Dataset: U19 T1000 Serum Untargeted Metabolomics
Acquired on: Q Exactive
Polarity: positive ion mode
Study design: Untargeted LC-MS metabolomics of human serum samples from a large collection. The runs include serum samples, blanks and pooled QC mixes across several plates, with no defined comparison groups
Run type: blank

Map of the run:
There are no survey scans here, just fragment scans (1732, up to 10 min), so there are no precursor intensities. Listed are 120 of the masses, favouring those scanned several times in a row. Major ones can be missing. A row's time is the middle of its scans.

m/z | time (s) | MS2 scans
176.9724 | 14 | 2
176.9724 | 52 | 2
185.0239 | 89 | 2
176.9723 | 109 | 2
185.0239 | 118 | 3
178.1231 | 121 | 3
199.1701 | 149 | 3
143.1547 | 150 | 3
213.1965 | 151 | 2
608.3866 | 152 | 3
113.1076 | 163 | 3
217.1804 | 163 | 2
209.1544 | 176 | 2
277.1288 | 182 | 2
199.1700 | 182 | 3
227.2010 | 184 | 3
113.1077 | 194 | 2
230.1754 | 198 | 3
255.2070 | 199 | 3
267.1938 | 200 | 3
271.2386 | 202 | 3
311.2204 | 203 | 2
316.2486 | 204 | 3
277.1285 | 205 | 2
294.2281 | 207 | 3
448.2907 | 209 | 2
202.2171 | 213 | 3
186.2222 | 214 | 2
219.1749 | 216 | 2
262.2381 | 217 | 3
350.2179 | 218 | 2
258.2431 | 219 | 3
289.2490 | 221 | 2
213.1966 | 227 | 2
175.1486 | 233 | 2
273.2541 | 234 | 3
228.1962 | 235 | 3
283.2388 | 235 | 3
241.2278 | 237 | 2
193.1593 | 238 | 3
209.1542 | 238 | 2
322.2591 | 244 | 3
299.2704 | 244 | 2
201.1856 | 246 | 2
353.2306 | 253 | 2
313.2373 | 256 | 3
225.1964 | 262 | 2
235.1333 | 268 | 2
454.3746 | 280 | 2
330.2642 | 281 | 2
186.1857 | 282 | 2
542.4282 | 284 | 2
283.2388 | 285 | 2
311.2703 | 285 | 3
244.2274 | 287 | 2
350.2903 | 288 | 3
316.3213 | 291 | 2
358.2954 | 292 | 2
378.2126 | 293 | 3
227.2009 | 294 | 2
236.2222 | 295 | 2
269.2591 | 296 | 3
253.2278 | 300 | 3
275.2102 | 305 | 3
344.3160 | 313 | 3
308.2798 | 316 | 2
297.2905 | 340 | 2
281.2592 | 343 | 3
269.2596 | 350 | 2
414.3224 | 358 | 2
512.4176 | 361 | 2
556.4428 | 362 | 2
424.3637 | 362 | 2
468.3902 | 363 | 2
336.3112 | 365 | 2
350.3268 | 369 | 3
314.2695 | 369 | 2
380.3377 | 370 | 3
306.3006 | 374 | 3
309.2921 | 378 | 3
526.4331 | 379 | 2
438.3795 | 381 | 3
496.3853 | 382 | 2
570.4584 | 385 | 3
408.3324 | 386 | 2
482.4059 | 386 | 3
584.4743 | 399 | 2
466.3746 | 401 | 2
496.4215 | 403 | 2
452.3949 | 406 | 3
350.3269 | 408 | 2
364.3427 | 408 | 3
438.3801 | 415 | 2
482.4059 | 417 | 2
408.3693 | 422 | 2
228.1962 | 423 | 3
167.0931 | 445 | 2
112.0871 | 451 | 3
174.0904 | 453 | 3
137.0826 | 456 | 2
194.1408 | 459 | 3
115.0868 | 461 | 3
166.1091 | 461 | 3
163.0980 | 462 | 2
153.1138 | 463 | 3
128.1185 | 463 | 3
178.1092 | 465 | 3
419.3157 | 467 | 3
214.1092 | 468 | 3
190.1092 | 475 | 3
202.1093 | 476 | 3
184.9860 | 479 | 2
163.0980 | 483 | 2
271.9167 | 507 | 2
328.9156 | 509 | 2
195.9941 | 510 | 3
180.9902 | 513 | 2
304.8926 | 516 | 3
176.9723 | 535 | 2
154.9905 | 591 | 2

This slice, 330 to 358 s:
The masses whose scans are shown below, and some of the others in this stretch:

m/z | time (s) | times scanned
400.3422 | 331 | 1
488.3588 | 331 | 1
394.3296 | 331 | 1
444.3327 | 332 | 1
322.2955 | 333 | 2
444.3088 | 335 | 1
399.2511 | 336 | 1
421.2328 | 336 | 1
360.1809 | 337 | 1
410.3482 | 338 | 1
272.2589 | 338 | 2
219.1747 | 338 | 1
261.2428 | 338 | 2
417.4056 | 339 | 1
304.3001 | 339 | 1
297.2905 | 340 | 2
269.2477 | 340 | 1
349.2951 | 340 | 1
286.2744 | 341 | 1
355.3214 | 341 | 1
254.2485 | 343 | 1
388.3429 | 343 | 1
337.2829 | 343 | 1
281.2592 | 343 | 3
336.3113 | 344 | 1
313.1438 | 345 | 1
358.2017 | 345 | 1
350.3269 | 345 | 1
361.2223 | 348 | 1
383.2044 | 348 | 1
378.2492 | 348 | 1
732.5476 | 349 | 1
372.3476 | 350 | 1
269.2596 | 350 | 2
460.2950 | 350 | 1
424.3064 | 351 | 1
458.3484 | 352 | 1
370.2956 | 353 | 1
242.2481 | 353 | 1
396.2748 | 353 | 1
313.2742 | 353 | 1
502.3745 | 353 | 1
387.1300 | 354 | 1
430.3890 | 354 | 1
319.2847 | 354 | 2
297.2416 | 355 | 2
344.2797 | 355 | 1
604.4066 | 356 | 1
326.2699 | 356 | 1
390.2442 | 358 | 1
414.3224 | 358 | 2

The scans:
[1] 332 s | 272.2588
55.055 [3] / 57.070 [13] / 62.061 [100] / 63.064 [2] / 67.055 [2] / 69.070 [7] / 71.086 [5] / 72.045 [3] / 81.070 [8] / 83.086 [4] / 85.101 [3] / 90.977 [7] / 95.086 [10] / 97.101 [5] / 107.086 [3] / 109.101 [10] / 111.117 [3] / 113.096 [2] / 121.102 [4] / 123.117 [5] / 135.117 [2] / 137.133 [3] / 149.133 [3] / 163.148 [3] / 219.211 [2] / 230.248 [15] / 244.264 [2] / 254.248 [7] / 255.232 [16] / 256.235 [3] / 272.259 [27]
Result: Level 3: NAE 14:0 | C16H33NO2 | [M+H]+. Branching and the place of the chain on the backbone are not determined.
Peaks: 272.259 C16H34NO2+ precursor; 255.232 C16H31O2+; 254.248 C16H32NO+; 230.248 C14H32NO+; 109.101 C8H13+; 97.101 C7H13+; 95.086 C7H11+; 83.086 C6H11+; 81.070 C6H9+; 71.086 C5H11+; 69.070 C5H9+; 62.061 C2H8NO+; 57.070 C4H9+

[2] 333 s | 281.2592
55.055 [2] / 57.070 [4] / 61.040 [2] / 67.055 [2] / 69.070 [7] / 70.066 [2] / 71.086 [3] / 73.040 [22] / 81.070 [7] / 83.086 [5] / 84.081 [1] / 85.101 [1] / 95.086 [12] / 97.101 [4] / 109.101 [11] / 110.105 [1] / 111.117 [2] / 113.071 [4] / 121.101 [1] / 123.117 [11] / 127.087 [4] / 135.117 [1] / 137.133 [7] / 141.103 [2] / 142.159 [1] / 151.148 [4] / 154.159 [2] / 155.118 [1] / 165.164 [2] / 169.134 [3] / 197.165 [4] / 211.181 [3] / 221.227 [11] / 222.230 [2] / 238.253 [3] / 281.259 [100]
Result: Ion formula C17H33N2O+; adduct and structure open. This ion alone may not settle the call.
Peaks: 281.259 C17H33N2O+ precursor; 238.253 C16H32N+; 221.227 C16H29+; 211.181 C12H23N2O+; 197.165 C11H21N2O+; 169.134 C9H17N2O+; 165.164 C12H21+; 155.118 C8H15N2O+; 154.159 C10H20N+; 151.148 C11H19+; 142.159 C9H20N+; 141.103 C7H13N2O+; 137.133 C10H17+; 135.117 C10H15+; 127.087 C6H11N2O+; 113.071 C5H9N2O+; 111.117 C8H15+; 109.101 C8H13+; 97.101 C7H13+; 95.086 C7H11+; 85.101 C6H13+; 84.081 C5H10N+; 83.086 C6H11+; 81.070 C6H9+; 73.040 C2H5N2O+; 71.086 C5H11+; 70.066 C4H8N+; 69.070 C5H9+; 67.055 C5H7+; 57.070 C4H9+; 55.055 C4H7+

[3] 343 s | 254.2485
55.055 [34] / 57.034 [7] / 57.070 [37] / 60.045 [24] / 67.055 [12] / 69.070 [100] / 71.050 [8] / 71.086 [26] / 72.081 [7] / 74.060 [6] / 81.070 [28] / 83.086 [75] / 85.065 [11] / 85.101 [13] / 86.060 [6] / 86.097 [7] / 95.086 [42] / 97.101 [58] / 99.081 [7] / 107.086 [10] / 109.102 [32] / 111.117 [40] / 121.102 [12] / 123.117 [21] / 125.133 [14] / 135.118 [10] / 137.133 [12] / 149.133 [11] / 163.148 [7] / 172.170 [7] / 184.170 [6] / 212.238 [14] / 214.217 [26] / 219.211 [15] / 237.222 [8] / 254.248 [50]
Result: Appears at about the same time as scan 1, and the two masses fit one molecule, C16H33NO2, as [M+H]+ there and [M+H-H2O]+ here. So this ion is probably C16H32NO+.
Peaks: 254.248 C16H32NO+ precursor; 237.222 C16H29O+; 219.211 C16H27+; 214.217 C13H28NO+; 212.238 C14H30N+; 184.170 C11H22NO+; 172.170 C10H22NO+; 137.133 C10H17+; 135.118 C10H15+; 125.133 C9H17+; 111.117 C8H15+; 109.102 C8H13+; 107.086 C8H11+; 99.081 C6H11O+; 97.101 C7H13+; 95.086 C7H11+; 86.097 C5H12N+; 86.060 C4H8NO+; 85.101 C6H13+; 85.065 C5H9O+; 83.086 C6H11+; 81.070 C6H9+; 74.060 C3H8NO+; 72.081 C4H10N+; 71.086 C5H11+; 71.050 C4H7O+; 69.070 C5H9+; 67.055 C5H7+; 60.045 C2H6NO+; 57.070 C4H9+; 57.034 C3H5O+; 55.055 C4H7+

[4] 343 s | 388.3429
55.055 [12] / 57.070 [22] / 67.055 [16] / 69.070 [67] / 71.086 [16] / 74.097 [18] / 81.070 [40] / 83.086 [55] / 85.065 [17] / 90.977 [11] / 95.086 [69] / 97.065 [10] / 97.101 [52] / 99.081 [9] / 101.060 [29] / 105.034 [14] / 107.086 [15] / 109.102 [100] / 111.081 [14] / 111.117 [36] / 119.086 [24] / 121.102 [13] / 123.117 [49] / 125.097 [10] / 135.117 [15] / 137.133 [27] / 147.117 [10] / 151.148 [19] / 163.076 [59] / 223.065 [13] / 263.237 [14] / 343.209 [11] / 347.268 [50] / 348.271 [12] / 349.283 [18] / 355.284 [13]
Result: C22H46NO4+; most likely C22H42O4 as [M+NH4]+. No structure assigned.
Peaks: 151.148 C11H19+; 147.117 C11H15+; 137.133 C10H17+; 135.117 C10H15+; 125.097 C8H13O+; 119.086 C9H11+; 111.117 C8H15+; 111.081 C7H11O+; 109.102 C8H13+; 107.086 C8H11+; 105.034 C7H5O+; 101.060 C5H9O2+; 99.081 C6H11O+; 97.101 C7H13+; 97.065 C6H9O+; 95.086 C7H11+; 85.065 C5H9O+; 83.086 C6H11+; 81.070 C6H9+; 71.086 C5H11+; 69.070 C5H9+; 67.055 C5H7+; 57.070 C4H9+; 55.055 C4H7+

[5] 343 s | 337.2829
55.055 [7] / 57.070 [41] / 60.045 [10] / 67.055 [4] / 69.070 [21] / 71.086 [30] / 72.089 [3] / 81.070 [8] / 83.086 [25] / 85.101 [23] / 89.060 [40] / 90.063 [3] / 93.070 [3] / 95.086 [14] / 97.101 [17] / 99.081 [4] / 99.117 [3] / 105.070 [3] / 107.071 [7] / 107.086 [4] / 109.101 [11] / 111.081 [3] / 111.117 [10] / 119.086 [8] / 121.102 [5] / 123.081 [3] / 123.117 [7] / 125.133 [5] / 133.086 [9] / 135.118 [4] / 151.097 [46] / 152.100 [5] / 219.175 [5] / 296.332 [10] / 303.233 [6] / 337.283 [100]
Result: Low-mass fragments fit 135.118 C10H15+, 133.086 C6H13O3+, 125.133 C9H17+, 123.081 C8H11O+, 119.086 C9H11+, 111.117 C8H15+, 111.081 C7H11O+, 109.101 C8H13+, 107.086 C8H11+, 107.071 C4H11O3+, 105.070 C8H9+, 99.117 C7H15+, 99.081 C6H11O+, 97.101 C7H13+, 95.086 C7H11+, 93.070 C7H9+, 89.060 C4H9O2+, 85.101 C6H13+, 83.086 C6H11+, 81.070 C6H9+, 71.086 C5H11+, 69.070 C5H9+, 67.055 C5H7+, 60.045 C2H6NO+, 57.070 C4H9+, 55.055 C4H7+.

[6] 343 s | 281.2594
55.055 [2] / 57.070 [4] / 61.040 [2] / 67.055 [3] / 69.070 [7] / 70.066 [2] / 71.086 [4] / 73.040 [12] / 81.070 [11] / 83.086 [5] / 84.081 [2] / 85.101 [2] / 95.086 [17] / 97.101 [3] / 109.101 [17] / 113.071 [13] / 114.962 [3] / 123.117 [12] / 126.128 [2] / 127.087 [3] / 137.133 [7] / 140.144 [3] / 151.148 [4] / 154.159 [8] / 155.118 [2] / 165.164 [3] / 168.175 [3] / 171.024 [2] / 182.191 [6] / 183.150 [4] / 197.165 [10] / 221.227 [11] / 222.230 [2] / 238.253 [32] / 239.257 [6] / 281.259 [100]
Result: Ion formula probably C17H33N2O+. This scan alone may not settle the call.
Peaks: 281.259 C17H33N2O+ precursor; 238.253 C16H32N+; 221.227 C16H29+; 197.165 C11H21N2O+; 183.150 C10H19N2O+; 182.191 C12H24N+; 168.175 C11H22N+; 165.164 C12H21+; 155.118 C8H15N2O+; 154.159 C10H20N+; 151.148 C11H19+; 140.144 C9H18N+; 137.133 C10H17+; 127.087 C6H11N2O+; 126.128 C8H16N+; 113.071 C5H9N2O+; 109.101 C8H13+; 97.101 C7H13+; 95.086 C7H11+; 85.101 C6H13+; 84.081 C5H10N+; 83.086 C6H11+; 81.070 C6H9+; 73.040 C2H5N2O+; 71.086 C5H11+; 70.066 C4H8N+; 69.070 C5H9+; 67.055 C5H7+; 57.070 C4H9+; 55.055 C4H7+

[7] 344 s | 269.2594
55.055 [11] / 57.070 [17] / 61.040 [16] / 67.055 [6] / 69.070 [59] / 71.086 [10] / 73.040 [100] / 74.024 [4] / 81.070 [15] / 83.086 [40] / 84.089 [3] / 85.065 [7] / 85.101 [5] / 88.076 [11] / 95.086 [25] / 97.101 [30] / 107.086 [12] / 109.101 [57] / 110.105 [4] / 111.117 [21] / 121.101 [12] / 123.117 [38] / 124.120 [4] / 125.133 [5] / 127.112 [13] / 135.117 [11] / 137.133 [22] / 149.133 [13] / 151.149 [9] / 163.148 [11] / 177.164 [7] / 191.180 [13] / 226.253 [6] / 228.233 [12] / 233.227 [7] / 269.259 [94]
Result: Ion formula probably C16H33N2O+.
Peaks: 269.259 C16H33N2O+ precursor; 228.233 C14H30NO+; 226.253 C15H32N+; 191.180 C14H23+; 177.164 C13H21+; 151.149 C11H19+; 137.133 C10H17+; 135.117 C10H15+; 127.112 C8H15O+; 125.133 C9H17+; 111.117 C8H15+; 109.101 C8H13+; 107.086 C8H11+; 97.101 C7H13+; 95.086 C7H11+; 88.076 C4H10NO+; 85.101 C6H13+; 85.065 C5H9O+; 83.086 C6H11+; 81.070 C6H9+; 73.040 C2H5N2O+; 71.086 C5H11+; 69.070 C5H9+; 67.055 C5H7+; 57.070 C4H9+; 55.055 C4H7+

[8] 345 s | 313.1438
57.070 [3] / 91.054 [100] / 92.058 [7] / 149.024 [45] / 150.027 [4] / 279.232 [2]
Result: Benzyl butyl phthalate, CCCCOC(=O)c1ccccc1C(=O)OCc1ccccc1 or a close isomer (C19H20O4, [M+H]+).
Peaks: 149.024 C8H5O3+; 91.054 C7H7+

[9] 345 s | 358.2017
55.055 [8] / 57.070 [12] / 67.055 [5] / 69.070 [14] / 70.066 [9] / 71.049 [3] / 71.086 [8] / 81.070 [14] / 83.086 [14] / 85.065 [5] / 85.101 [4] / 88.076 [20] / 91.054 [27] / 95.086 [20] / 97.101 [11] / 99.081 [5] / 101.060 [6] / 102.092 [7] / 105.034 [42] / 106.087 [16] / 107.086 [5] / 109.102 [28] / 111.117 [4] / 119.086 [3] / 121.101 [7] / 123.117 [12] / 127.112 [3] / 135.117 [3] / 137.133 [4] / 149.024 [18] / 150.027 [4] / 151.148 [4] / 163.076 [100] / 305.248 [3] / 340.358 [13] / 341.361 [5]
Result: Ion formula C21H28NO4+; adduct and structure open.
Peaks: 163.076 C10H11O2+; 151.148 C11H19+; 149.024 C8H5O3+; 137.133 C10H17+; 111.117 C8H15+; 109.102 C8H13+; 107.086 C8H11+; 105.034 C7H5O+; 101.060 C5H9O2+; 99.081 C6H11O+; 97.101 C7H13+; 95.086 C7H11+; 91.054 C7H7+; 85.065 C5H9O+; 83.086 C6H11+; 81.070 C6H9+; 71.086 C5H11+; 69.070 C5H9+; 67.055 C5H7+; 57.070 C4H9+; 55.055 C4H7+

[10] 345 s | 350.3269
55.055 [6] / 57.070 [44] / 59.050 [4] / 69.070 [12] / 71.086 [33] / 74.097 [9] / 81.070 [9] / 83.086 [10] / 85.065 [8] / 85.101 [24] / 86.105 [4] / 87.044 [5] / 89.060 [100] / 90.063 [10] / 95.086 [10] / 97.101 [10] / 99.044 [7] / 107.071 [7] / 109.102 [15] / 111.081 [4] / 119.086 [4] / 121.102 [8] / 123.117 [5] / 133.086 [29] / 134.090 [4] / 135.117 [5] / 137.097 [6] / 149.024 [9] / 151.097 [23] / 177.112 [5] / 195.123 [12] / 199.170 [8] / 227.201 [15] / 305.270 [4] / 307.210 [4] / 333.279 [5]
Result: Ion formula probably C19H44NO4+.
Peaks: 305.270 C17H37O4+; 151.097 C6H15O4+; 137.097 C9H13O+; 135.117 C10H15+; 109.102 C8H13+; 107.071 C4H11O3+; 99.044 C5H7O2+; 97.101 C7H13+; 95.086 C7H11+; 87.044 C4H7O2+; 85.101 C6H13+; 85.065 C5H9O+; 83.086 C6H11+; 81.070 C6H9+; 71.086 C5H11+; 69.070 C5H9+; 59.050 C3H7O+; 57.070 C4H9+; 55.055 C4H7+
Ranked candidates for C19H40O4 [M+NH4]+: 0.45 2-[2-(2-tridecoxyethoxy)ethoxy]ethanol, CCCCCCCCCCCCCOCCOCCOCCO; 0.55 none of these

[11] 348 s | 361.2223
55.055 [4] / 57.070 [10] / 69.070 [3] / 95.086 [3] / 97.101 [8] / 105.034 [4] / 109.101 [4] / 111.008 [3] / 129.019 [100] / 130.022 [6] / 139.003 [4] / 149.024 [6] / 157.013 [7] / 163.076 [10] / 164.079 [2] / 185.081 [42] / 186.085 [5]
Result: Tributyl citrate, CCCCOC(=O)CC(O)(CC(=O)OCCCC)C(=O)OCCCC or a close isomer (C18H32O7, [M+H]+). Class: Carboxylic acids and derivatives.
Peaks: 185.081 C9H13O4+; 163.076 C10H11O2+; 157.013 C6H5O5+; 149.024 C8H5O3+; 129.019 C5H5O4+; 105.034 C7H5O+; 97.101 C7H13+; 57.070 C4H9+
Ranked candidates for C18H32O7 [M+H]+: 0.39 Tributyl citrate, CCCCOC(=O)CC(O)(CC(=O)OCCCC)C(=O)OCCCC; 0.10 dibutyl 2-(1-butylperoxyethenyl)-2-hydroxybutanedioate, C=C(OOCCCC)C(O)(CC(=O)OCCCC)C(=O)OCCCC; 0.07 tris(2-methylpropyl) 2-hydroxypropane-1,2,3-tricarboxylate, CC(C)COC(=O)CC(O)(CC(=O)OCC(C)C)C(=O)OCC(C)C; 0.44 none of these

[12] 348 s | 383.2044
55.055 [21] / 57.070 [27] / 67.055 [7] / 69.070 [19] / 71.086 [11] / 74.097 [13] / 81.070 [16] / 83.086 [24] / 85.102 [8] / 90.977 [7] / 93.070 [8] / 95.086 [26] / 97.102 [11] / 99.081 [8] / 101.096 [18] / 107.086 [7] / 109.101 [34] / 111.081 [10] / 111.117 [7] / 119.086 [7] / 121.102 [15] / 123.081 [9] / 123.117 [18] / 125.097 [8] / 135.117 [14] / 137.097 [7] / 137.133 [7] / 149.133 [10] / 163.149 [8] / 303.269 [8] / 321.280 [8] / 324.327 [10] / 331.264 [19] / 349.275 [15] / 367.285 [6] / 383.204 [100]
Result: Appears at about the same time as scan 11, and together they fit one molecule, C18H32O7, as [M+H]+ there and [M+Na]+ here. Tributyl citrate, CCCCOC(=O)CC(O)(CC(=O)OCCCC)C(=O)OCCCC or a close isomer (C18H32O7, [M+Na]+). This ion alone may not settle the call.
Peaks: 383.204 C18H32NaO7+ precursor; 163.149 C12H19+; 149.133 C11H17+; 137.133 C10H17+; 137.097 C9H13O+; 135.117 C10H15+; 125.097 C8H13O+; 123.081 C8H11O+; 119.086 C9H11+; 111.117 C8H15+; 111.081 C7H11O+; 109.101 C8H13+; 107.086 C8H11+; 101.096 C6H13O+; 99.081 C6H11O+; 97.102 C7H13+; 95.086 C7H11+; 93.070 C7H9+; 85.102 C6H13+; 83.086 C6H11+; 81.070 C6H9+; 71.086 C5H11+; 69.070 C5H9+; 67.055 C5H7+; 57.070 C4H9+; 55.055 C4H7+

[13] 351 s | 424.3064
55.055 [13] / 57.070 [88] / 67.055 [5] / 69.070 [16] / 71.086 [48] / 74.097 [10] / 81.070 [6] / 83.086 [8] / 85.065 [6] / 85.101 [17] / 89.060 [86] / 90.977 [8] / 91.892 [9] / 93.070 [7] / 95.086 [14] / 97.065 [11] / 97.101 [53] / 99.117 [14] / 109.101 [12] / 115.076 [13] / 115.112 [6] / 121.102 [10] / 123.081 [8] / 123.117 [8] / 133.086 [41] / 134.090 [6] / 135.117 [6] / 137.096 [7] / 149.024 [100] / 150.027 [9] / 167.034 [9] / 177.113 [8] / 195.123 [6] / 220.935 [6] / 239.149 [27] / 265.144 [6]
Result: Low-mass fragments fit 137.096 C9H13O+, 135.117 C10H15+, 133.086 C6H13O3+, 123.081 C8H11O+, 115.112 C7H15O+, 115.076 C6H11O2+, 109.101 C8H13+, 99.117 C7H15+, 97.101 C7H13+, 97.065 C6H9O+, 95.086 C7H11+, 93.070 C7H9+, 89.060 C4H9O2+, 85.101 C6H13+, 85.065 C5H9O+, 83.086 C6H11+, 81.070 C6H9+, 74.097 C4H12N+, 71.086 C5H11+, 69.070 C5H9+, 67.055 C5H7+, 57.070 C4H9+, 55.055 C4H7+.

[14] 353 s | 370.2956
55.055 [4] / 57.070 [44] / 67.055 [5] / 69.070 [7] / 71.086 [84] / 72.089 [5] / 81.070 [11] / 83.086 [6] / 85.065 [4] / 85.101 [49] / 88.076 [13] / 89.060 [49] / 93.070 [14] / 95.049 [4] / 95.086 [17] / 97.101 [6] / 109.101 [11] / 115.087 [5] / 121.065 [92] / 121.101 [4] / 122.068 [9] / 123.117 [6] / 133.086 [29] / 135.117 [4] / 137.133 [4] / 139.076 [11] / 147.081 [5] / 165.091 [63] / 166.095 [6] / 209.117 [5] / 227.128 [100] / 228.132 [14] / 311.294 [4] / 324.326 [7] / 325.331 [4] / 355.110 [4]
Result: C21H40NO4+; most likely C21H36O4 as [M+NH4]+. No structure assigned.
Peaks: 227.128 C12H19O4+; 165.091 C10H13O2+; 147.081 C10H11O+; 139.076 C8H11O2+; 135.117 C10H15+; 121.065 C8H9O+; 109.101 C8H13+; 97.101 C7H13+; 95.086 C7H11+; 95.049 C6H7O+; 93.070 C7H9+; 85.101 C6H13+; 85.065 C5H9O+; 83.086 C6H11+; 81.070 C6H9+; 71.086 C5H11+; 69.070 C5H9+; 67.055 C5H7+; 57.070 C4H9+; 55.055 C4H7+

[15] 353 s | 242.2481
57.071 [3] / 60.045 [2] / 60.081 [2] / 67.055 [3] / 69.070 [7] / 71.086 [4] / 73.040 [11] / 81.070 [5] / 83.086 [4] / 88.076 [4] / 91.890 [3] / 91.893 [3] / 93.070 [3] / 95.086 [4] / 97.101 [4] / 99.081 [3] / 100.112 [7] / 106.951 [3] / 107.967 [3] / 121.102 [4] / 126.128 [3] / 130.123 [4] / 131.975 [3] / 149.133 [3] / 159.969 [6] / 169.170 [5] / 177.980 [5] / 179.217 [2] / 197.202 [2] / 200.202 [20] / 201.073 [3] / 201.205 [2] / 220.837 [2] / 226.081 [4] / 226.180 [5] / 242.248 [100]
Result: Ion formula probably C15H32NO+.
Peaks: 242.248 C15H32NO+ precursor; 200.202 C12H26NO+; 130.123 C7H16NO+; 126.128 C8H16N+; 100.112 C6H14N+; 99.081 C6H11O+; 97.101 C7H13+; 95.086 C7H11+; 93.070 C7H9+; 88.076 C4H10NO+; 83.086 C6H11+; 81.070 C6H9+; 71.086 C5H11+; 69.070 C5H9+; 67.055 C5H7+; 60.081 C3H10N+; 60.045 C2H6NO+; 57.071 C4H9+
Ranked candidates for C15H31NO [M+H]+: 0.10 octapinol, CCCC(CCC)CC1CCN(CCO)CC1; 0.90 none of these

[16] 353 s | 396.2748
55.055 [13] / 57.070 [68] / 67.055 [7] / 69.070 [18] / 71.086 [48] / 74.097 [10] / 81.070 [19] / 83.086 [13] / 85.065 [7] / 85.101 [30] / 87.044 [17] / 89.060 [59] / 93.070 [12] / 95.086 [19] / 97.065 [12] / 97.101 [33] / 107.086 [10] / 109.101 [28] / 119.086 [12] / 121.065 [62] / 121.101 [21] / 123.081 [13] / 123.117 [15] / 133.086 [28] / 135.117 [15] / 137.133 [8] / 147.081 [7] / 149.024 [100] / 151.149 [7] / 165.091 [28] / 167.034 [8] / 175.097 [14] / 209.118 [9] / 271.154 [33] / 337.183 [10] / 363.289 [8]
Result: C22H38NO5+; most likely C22H34O5 as [M+NH4]+. No structure assigned.
Peaks: 271.154 C14H23O5+; 209.118 C12H17O3+; 175.097 C8H15O4+; 167.034 C8H7O4+; 165.091 C10H13O2+; 151.149 C11H19+; 149.024 C8H5O3+; 147.081 C10H11O+; 137.133 C10H17+; 135.117 C10H15+; 123.081 C8H11O+; 121.065 C8H9O+; 119.086 C9H11+; 109.101 C8H13+; 107.086 C8H11+; 97.101 C7H13+; 97.065 C6H9O+; 95.086 C7H11+; 93.070 C7H9+; 87.044 C4H7O2+; 85.101 C6H13+; 85.065 C5H9O+; 83.086 C6H11+; 81.070 C6H9+; 71.086 C5H11+; 69.070 C5H9+; 67.055 C5H7+; 57.070 C4H9+; 55.055 C4H7+

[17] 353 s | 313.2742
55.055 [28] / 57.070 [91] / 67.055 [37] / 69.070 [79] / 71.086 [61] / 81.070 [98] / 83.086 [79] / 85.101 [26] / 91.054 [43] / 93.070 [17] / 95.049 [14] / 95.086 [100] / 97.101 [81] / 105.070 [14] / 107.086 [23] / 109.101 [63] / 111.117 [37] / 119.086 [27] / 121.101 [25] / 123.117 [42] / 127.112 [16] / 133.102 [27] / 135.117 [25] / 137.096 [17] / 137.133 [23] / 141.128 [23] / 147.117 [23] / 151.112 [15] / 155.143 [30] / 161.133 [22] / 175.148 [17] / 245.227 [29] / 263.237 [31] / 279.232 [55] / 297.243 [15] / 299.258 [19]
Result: Ion formula C19H37O3+; adduct and structure open. Class: Fatty Acyls.
Peaks: 299.258 C18H35O3+; 297.243 C18H33O3+; 279.232 C18H31O2+; 263.237 C18H31O+; 245.227 C18H29+; 161.133 C12H17+; 155.143 C10H19O+; 151.112 C10H15O+; 147.117 C11H15+; 141.128 C9H17O+; 137.133 C10H17+; 137.096 C9H13O+; 135.117 C10H15+; 133.102 C10H13+; 127.112 C8H15O+; 119.086 C9H11+; 111.117 C8H15+; 109.101 C8H13+; 107.086 C8H11+; 105.070 C8H9+; 97.101 C7H13+; 95.086 C7H11+; 95.049 C6H7O+; 93.070 C7H9+; 91.054 C7H7+; 85.101 C6H13+; 83.086 C6H11+; 81.070 C6H9+; 71.086 C5H11+; 69.070 C5H9+; 67.055 C5H7+; 57.070 C4H9+; 55.055 C4H7+

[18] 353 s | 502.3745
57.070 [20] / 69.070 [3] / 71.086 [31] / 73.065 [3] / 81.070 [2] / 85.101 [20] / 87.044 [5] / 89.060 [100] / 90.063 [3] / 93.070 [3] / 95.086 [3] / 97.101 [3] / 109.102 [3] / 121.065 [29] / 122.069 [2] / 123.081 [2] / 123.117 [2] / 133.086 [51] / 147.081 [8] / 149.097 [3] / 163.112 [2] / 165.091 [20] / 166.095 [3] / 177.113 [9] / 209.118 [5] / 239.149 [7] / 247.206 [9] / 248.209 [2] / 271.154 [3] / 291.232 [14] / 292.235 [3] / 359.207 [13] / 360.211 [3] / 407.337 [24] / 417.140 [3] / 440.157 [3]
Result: Ion formula C27H52NO7+; adduct and structure open.
Peaks: 407.337 C22H47O6+; 359.207 C18H31O7+; 247.206 C17H27O+; 239.149 C10H23O6+; 209.118 C12H17O3+; 165.091 C10H13O2+; 147.081 C10H11O+; 121.065 C8H9O+; 87.044 C4H7O2+; 85.101 C6H13+; 71.086 C5H11+; 57.070 C4H9+

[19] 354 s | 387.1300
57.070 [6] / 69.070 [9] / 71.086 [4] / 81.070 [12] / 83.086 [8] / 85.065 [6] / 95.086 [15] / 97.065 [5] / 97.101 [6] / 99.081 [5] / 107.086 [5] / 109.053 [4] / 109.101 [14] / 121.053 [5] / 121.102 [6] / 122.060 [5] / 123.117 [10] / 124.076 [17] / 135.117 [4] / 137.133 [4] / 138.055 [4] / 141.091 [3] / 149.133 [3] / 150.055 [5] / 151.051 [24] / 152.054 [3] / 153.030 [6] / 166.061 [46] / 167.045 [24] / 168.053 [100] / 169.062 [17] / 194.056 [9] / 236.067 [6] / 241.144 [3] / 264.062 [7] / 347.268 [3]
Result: Tentatively COc1ccc(N=NC(C(C)=O)C(=O)Nc2ccccc2OC)c([N+](=O)[O-])c1 or a related isomer (C18H18N4O6, [M+H]+).
Peaks: 264.062 C11H10N3O5+; 236.067 C10H10N3O4+; 194.056 C8H8N3O3+; 169.062 C7H9N2O3+; 168.053 C7H8N2O3+•; 167.045 C7H7N2O3+; 166.061 C7H8N3O2+; 153.030 C6H5N2O3+; 151.051 C7H7N2O2+; 150.055 C8H8NO2+; 124.076 C7H10NO+; 122.060 C7H8NO+; 109.101 C8H13+; 107.086 C8H11+; 99.081 C6H11O+; 97.101 C7H13+; 97.065 C6H9O+; 95.086 C7H11+; 85.065 C5H9O+; 83.086 C6H11+; 81.070 C6H9+; 71.086 C5H11+; 69.070 C5H9+; 57.070 C4H9+
Ranked candidates for C18H18N4O6 [M+H]+: 0.33 COc1ccc(N=NC(C(C)=O)C(=O)Nc2ccccc2OC)c([N+](=O)[O-])c1; 0.23 COc1cc([N+](=O)[O-])ccc1N=NC(C(C)=O)C(=O)Nc1ccccc1OC; 0.44 none of these

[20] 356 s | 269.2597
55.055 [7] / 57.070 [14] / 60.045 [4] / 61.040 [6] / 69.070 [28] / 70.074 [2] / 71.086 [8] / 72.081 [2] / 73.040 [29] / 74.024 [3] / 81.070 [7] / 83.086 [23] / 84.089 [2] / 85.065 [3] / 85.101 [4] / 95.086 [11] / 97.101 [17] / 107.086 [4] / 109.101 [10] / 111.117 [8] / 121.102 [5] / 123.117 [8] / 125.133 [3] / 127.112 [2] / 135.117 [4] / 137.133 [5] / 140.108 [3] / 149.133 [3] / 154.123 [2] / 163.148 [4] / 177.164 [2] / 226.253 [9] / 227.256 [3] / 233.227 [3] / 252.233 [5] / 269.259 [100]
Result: C16H33N2O+; most likely C16H32N2O as [M+H]+. No structure assigned.
Peaks: 269.259 C16H33N2O+ precursor; 252.233 C16H30NO+; 226.253 C15H32N+; 177.164 C13H21+; 154.123 C9H16NO+; 140.108 C8H14NO+; 137.133 C10H17+; 135.117 C10H15+; 127.112 C8H15O+; 125.133 C9H17+; 111.117 C8H15+; 109.101 C8H13+; 107.086 C8H11+; 97.101 C7H13+; 95.086 C7H11+; 85.101 C6H13+; 85.065 C5H9O+; 83.086 C6H11+; 81.070 C6H9+; 73.040 C2H5N2O+; 72.081 C4H10N+; 71.086 C5H11+; 69.070 C5H9+; 60.045 C2H6NO+; 57.070 C4H9+; 55.055 C4H7+

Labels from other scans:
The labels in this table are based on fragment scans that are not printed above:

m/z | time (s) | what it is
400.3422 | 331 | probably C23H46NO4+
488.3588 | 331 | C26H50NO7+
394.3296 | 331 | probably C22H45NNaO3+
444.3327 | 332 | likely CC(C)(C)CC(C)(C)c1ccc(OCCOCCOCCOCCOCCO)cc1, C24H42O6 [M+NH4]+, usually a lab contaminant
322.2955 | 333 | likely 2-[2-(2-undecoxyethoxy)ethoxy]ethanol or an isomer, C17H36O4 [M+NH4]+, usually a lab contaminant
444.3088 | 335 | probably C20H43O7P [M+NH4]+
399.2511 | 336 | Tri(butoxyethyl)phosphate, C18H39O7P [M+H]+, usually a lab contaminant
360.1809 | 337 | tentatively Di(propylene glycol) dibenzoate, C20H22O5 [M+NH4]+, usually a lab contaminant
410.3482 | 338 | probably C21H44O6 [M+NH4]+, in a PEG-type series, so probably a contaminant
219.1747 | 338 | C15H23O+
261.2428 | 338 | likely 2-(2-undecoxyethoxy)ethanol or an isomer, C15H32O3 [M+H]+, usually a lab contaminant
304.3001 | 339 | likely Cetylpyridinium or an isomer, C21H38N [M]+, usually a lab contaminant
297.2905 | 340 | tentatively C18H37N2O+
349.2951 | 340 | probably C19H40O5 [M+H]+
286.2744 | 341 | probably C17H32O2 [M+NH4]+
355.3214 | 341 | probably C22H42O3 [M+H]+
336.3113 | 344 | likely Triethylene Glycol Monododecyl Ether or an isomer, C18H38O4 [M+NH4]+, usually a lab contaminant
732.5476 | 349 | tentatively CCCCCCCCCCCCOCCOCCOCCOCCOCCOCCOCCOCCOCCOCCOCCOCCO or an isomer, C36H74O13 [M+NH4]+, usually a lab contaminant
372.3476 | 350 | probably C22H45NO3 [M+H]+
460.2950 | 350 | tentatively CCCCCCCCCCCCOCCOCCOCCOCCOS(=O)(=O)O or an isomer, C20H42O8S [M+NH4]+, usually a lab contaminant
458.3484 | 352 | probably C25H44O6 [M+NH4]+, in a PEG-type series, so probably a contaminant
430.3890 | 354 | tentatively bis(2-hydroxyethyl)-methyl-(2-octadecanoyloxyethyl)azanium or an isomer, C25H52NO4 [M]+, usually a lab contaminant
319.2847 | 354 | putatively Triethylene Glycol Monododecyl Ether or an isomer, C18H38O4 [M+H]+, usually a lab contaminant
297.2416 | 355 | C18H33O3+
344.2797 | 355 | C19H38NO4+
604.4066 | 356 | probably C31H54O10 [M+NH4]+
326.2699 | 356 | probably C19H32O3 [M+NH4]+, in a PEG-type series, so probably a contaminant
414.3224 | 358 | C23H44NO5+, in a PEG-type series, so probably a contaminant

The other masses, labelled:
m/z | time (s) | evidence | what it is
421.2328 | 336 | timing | probably [M+Na]+ of the molecule that gives 399.2511 (Tri(butoxyethyl)phosphate), usually a lab contaminant
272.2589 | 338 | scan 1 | NAE 14:0, C16H33NO2 [M+H]+
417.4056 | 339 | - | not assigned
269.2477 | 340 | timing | probably [M+H]+ of the molecule that gives 286.2744 (C17H32O2)
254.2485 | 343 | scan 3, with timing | probably [M+H-H2O]+ of the molecule that gives 272.2589 (NAE 14:0)
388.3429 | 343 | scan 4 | probably C22H42O4 [M+NH4]+
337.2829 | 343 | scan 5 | not assigned
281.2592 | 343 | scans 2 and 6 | probably C17H33N2O+
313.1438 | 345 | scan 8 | Benzyl butyl phthalate or an isomer, C19H20O4 [M+H]+, usually a lab contaminant
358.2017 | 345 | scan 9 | C21H28NO4+
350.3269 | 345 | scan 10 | tentatively C19H44NO4+, in a PEG-type series, so probably a contaminant
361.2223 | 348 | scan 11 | Tributyl citrate or an isomer, C18H32O7 [M+H]+, usually a lab contaminant
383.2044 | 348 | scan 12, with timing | probably [M+Na]+ of the molecule that gives 361.2223 (Tributyl citrate or an isomer), usually a lab contaminant
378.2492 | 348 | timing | probably [M+NH4]+ of the molecule that gives 361.2223 (Tributyl citrate or an isomer), usually a lab contaminant
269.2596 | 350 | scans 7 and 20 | probably C16H32N2O [M+H]+
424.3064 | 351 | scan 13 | not assigned
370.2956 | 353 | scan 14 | probably C21H36O4 [M+NH4]+, in a PEG-type series, so probably a contaminant
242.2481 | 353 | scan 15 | tentatively C15H32NO+
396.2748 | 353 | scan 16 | probably C22H34O5 [M+NH4]+
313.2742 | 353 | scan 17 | C19H37O3+
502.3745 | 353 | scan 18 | C27H52NO7+, in a PEG-type series, so probably a contaminant
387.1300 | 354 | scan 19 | tentatively COc1ccc(N=NC(C(C)=O)C(=O)Nc2ccccc2OC)c([N+](=O)[O-])c1 or an isomer, C18H18N4O6 [M+H]+, usually a lab contaminant
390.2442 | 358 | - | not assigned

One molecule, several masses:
- At 336 s, 2 masses probably come from one molecule, Tri(butoxyethyl)phosphate (C18H39O7P), usually a lab contaminant: 399.2511 [M+H]+ and 421.2328 [M+Na]+.
- At 338 s, 2 masses probably come from one molecule, NAE 14:0 (C16H33NO2): 272.2589 [M+H]+ and 254.2485 [M+H-H2O]+.
- At 341 s, 2 masses probably come from one molecule, C17H32O2: 286.2744 [M+NH4]+ and 269.2477 [M+H]+.
- At 348 s, 3 masses probably come from one molecule, Tributyl citrate or an isomer (C18H32O7), usually a lab contaminant: 361.2223 [M+H]+, 383.2044 [M+Na]+ and 378.2492 [M+NH4]+.